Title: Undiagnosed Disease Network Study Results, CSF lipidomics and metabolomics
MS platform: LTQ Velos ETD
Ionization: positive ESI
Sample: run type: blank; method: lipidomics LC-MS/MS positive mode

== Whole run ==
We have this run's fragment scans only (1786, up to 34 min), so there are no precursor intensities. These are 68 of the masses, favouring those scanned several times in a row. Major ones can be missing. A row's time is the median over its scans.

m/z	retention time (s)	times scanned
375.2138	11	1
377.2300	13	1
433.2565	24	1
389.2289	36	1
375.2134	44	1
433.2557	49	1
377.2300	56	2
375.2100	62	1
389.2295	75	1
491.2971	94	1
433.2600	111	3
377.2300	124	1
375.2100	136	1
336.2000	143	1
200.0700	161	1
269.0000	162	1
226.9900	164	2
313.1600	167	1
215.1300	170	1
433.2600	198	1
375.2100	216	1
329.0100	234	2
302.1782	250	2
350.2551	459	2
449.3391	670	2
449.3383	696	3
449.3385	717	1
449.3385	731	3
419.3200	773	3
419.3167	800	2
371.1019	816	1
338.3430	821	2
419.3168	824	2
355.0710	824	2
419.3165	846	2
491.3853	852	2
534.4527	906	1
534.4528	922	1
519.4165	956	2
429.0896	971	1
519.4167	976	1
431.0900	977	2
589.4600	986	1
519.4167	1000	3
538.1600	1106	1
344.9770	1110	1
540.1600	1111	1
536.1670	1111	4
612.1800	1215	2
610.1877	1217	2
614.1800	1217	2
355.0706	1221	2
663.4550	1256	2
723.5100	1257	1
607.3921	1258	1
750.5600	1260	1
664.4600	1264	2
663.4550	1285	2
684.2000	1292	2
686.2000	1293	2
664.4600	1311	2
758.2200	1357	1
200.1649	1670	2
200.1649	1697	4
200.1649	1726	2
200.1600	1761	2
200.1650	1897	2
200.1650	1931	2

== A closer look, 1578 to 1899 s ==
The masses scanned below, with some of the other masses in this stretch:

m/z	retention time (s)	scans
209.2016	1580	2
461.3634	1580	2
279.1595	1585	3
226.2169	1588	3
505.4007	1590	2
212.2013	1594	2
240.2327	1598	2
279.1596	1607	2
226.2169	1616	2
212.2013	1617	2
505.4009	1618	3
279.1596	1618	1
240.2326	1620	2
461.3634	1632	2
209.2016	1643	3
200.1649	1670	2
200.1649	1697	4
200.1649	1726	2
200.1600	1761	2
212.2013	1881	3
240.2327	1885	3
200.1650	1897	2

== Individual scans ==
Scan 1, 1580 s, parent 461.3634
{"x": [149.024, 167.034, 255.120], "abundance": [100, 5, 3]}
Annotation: Ion C29H49O4+, likely [M+H]+ of C29H48O4; structure open. Likely class: Benzene and substituted derivatives.
Candidates for C29H48O4 [M+H]+, with the chance of each: 1-O-decyl 2-O-undecyl benzene-1,2-dicarboxylate, CCCCCCCCCCCOC(=O)c1ccccc1C(=O)OCCCCCCCCCC 16% | 2-henicosoxycarbonylbenzoic acid, CCCCCCCCCCCCCCCCCCCCCOC(=O)c1ccccc1C(=O)O 10% | 2-O-heptan-2-yl 1-O-tetradecyl benzene-1,2-dicarboxylate, CCCCCCCCCCCCCCOC(=O)c1ccccc1C(=O)OC(C)CCCCC 3% | something else 71%
Peaks: 149.024 = C8H5O3+ | 167.034 = C8H7O4+

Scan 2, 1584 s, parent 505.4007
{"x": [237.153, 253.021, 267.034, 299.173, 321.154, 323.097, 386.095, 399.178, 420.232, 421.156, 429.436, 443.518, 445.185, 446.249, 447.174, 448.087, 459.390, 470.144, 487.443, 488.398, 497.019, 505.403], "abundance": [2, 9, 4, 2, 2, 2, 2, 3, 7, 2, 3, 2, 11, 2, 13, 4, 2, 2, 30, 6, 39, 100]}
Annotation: Ion formula probably C30H53N2O4+. This scan alone may not settle the call.

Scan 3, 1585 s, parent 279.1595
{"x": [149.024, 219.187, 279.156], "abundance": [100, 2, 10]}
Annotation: Ion C16H23O4+, likely [M+H]+ of C16H22O4; structure open. Likely class: Benzene and substituted derivatives.
Candidates for C16H22O4 [M+H]+, with the chance of each: Dibutyl phthalate, CCCCOC(=O)c1ccccc1C(=O)OCCCC 26% | Diisobutyl phthalate, CC(C)COC(=O)c1ccccc1C(=O)OCC(C)C 5% | Octyl hydrogen phthalate, CCCCCCCCOC(=O)c1ccccc1C(=O)O 5% | something else 64%
Peaks: 149.024 = C8H5O3+

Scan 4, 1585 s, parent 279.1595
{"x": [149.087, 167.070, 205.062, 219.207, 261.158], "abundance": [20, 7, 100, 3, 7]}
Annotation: Ion formula probably C16H23O4+. This scan alone may not settle the call. Much of the strong signal is not assigned to this ion.

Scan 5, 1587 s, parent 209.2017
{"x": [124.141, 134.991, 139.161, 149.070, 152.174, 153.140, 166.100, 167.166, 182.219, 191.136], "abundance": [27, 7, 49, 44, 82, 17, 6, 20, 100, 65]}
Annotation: The ion is C13H25N2+. This scan alone may not settle the call.

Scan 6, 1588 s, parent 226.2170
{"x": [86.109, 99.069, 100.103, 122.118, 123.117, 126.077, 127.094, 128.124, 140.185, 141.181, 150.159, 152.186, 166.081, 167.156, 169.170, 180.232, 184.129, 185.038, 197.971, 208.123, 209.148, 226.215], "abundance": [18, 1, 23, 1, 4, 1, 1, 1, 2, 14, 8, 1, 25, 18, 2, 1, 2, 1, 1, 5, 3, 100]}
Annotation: Ion formula probably C14H28NO+. This scan alone may not settle the call.

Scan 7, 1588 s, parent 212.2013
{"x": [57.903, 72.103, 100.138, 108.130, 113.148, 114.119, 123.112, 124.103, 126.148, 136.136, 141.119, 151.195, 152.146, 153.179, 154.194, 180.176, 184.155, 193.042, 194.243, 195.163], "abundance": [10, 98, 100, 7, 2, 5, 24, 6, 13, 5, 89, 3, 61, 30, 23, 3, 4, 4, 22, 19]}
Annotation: Ion formula probably C13H26NO+. This scan alone may not settle the call.

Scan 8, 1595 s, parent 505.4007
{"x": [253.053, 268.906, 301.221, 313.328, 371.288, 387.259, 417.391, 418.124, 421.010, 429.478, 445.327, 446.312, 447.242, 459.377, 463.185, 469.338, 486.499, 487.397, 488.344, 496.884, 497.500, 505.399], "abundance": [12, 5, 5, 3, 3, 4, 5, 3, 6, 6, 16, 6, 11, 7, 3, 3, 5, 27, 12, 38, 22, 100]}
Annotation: Ion formula probably C30H53N2O4+. This scan alone may not settle the call.

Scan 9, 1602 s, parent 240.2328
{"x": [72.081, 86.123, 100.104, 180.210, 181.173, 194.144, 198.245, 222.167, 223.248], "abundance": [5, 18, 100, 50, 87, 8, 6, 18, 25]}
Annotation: Ion formula probably C15H30NO+. This scan alone may not settle the call.

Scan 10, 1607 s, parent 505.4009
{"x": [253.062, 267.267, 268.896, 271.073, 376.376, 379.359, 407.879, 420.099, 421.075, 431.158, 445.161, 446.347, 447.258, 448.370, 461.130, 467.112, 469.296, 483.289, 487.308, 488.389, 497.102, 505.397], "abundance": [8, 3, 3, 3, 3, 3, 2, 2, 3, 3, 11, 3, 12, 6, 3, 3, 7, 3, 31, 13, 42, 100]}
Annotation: Ion formula probably C30H53N2O4+. This scan alone may not settle the call.

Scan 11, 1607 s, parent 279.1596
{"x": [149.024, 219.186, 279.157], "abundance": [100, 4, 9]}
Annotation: Ion C16H23O4+, likely [M+H]+ of C16H22O4; structure open. Likely class: Benzene and substituted derivatives.
Candidates for C16H22O4 [M+H]+, with the chance of each: Diisobutyl phthalate, CC(C)COC(=O)c1ccccc1C(=O)OCC(C)C 26% | Octyl hydrogen phthalate, CCCCCCCCOC(=O)c1ccccc1C(=O)O 5% | Dibutyl phthalate, CCCCOC(=O)c1ccccc1C(=O)OCCCC 5% | something else 64%
Peaks: 149.024 = C8H5O3+ | 279.157 = C16H23O4+ (precursor)

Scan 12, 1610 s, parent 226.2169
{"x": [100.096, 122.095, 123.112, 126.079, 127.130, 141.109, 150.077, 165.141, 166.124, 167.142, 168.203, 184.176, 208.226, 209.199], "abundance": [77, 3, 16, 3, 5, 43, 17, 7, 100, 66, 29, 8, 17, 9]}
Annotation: Ion formula probably C14H28NO+. This scan alone may not settle the call.

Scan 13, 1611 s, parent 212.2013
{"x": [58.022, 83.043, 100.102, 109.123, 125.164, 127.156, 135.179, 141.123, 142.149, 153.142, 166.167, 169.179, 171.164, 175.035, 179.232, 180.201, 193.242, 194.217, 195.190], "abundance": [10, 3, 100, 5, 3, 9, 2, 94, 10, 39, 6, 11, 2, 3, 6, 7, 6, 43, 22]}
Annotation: Ion formula probably C13H26NO+. This scan alone may not settle the call.

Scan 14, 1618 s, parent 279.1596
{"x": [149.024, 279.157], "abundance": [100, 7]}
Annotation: Ion C16H23O4+, likely [M+H]+ of C16H22O4; structure open. Likely class: Benzene and substituted derivatives.
Candidates for C16H22O4 [M+H]+, with the chance of each: Diisobutyl phthalate, CC(C)COC(=O)c1ccccc1C(=O)OCC(C)C 21% | Dibutyl phthalate, CCCCOC(=O)c1ccccc1C(=O)OCCCC 6% | Octyl hydrogen phthalate, CCCCCCCCOC(=O)c1ccccc1C(=O)O 6% | something else 67%
Peaks: 149.024 = C8H5O3+ | 279.157 = C16H23O4+ (precursor)

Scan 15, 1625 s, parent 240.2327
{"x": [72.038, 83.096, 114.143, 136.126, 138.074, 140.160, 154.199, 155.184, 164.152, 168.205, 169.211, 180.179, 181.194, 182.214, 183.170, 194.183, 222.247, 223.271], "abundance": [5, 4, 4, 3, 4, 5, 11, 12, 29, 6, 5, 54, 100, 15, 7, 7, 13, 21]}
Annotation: Ion formula probably C15H30NO+. This scan alone may not settle the call.

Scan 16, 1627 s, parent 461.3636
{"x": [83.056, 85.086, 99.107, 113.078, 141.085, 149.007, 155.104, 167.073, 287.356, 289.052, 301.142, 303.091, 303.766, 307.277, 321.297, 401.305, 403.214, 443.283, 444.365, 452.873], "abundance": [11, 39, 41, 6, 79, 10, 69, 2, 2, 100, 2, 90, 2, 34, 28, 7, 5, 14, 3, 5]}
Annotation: Ion formula probably C29H49O4+. This scan alone may not settle the call. Much of the strong signal is not assigned to this ion.

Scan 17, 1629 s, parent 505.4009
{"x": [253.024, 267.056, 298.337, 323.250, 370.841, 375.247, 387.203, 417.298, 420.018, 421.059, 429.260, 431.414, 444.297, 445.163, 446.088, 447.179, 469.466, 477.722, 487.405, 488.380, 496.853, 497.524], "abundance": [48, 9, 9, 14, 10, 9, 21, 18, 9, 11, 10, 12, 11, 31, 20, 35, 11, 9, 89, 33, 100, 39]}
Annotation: Ion formula probably C30H53N2O4+. This scan alone may not settle the call.

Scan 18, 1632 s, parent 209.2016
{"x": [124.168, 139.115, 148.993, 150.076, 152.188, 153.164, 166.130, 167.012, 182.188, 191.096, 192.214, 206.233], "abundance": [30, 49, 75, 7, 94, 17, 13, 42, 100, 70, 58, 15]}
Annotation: The ion is C13H25N2+. This scan alone may not settle the call.

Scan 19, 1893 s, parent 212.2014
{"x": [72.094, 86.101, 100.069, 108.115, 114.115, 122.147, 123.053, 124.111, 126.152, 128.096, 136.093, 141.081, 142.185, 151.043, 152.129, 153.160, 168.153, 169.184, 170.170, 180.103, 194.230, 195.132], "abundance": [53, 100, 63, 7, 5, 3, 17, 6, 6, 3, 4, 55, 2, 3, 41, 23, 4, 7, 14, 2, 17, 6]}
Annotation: Ion formula probably C13H26NO+. This scan alone may not settle the call.

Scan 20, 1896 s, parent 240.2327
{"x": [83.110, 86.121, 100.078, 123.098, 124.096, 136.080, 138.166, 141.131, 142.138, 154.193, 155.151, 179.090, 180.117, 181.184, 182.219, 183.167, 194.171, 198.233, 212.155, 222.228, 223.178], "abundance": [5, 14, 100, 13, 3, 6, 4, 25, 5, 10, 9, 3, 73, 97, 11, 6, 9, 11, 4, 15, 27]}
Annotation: Ion formula probably C15H30NO+. This scan alone may not settle the call.

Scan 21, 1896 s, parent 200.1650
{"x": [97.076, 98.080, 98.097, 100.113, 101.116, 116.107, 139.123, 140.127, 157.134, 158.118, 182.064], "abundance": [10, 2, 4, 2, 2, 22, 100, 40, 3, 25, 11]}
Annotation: Ion formula probably C11H22NO2+. The call may need more than this one scan.

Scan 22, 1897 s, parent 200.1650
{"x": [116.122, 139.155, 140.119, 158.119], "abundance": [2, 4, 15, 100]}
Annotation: Ion formula probably C11H22NO2+.
Peaks: 158.119 = C8H16NO2+ (loss of C3H6)

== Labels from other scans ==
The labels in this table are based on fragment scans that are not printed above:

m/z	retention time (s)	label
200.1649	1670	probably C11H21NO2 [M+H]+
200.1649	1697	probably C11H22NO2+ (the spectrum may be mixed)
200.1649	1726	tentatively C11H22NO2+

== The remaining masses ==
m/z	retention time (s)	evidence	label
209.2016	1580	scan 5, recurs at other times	probably C13H25N2+ (perhaps background, or a peak's tail)
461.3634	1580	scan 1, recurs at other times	probably C29H48O4 [M+H]+ (perhaps background, or a peak's tail)
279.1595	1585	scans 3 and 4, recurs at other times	probably C16H22O4 [M+H]+ (perhaps background, or a peak's tail)
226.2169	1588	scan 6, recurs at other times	tentatively C14H28NO+ (perhaps background, or a peak's tail)
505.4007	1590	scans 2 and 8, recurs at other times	tentatively C30H53N2O4+ (perhaps background, or a peak's tail)
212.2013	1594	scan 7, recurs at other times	tentatively C13H26NO+ (perhaps background, or a peak's tail)
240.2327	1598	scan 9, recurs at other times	tentatively C15H30NO+ (perhaps background, or a peak's tail)
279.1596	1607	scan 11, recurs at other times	probably C16H22O4 [M+H]+ (perhaps background, or a peak's tail)
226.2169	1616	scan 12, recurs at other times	tentatively C14H28NO+ (perhaps background, or a peak's tail)
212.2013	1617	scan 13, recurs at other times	tentatively C13H26NO+ (perhaps background, or a peak's tail)
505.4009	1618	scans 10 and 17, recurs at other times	tentatively C30H53N2O4+ (perhaps background, or a peak's tail)
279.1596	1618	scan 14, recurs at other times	probably C16H22O4 [M+H]+ (perhaps background, or a peak's tail)
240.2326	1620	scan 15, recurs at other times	tentatively C15H30NO+ (perhaps background, or a peak's tail)
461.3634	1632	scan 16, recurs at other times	tentatively C29H49O4+ (the spectrum may be mixed) (perhaps background, or a peak's tail)
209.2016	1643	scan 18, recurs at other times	probably C13H25N2+ (perhaps background, or a peak's tail)
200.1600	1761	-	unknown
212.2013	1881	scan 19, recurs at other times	tentatively C13H26NO+ (perhaps background, or a peak's tail)
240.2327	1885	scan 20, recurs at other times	tentatively C15H30NO+ (perhaps background, or a peak's tail)
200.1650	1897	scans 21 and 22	tentatively C11H22NO2+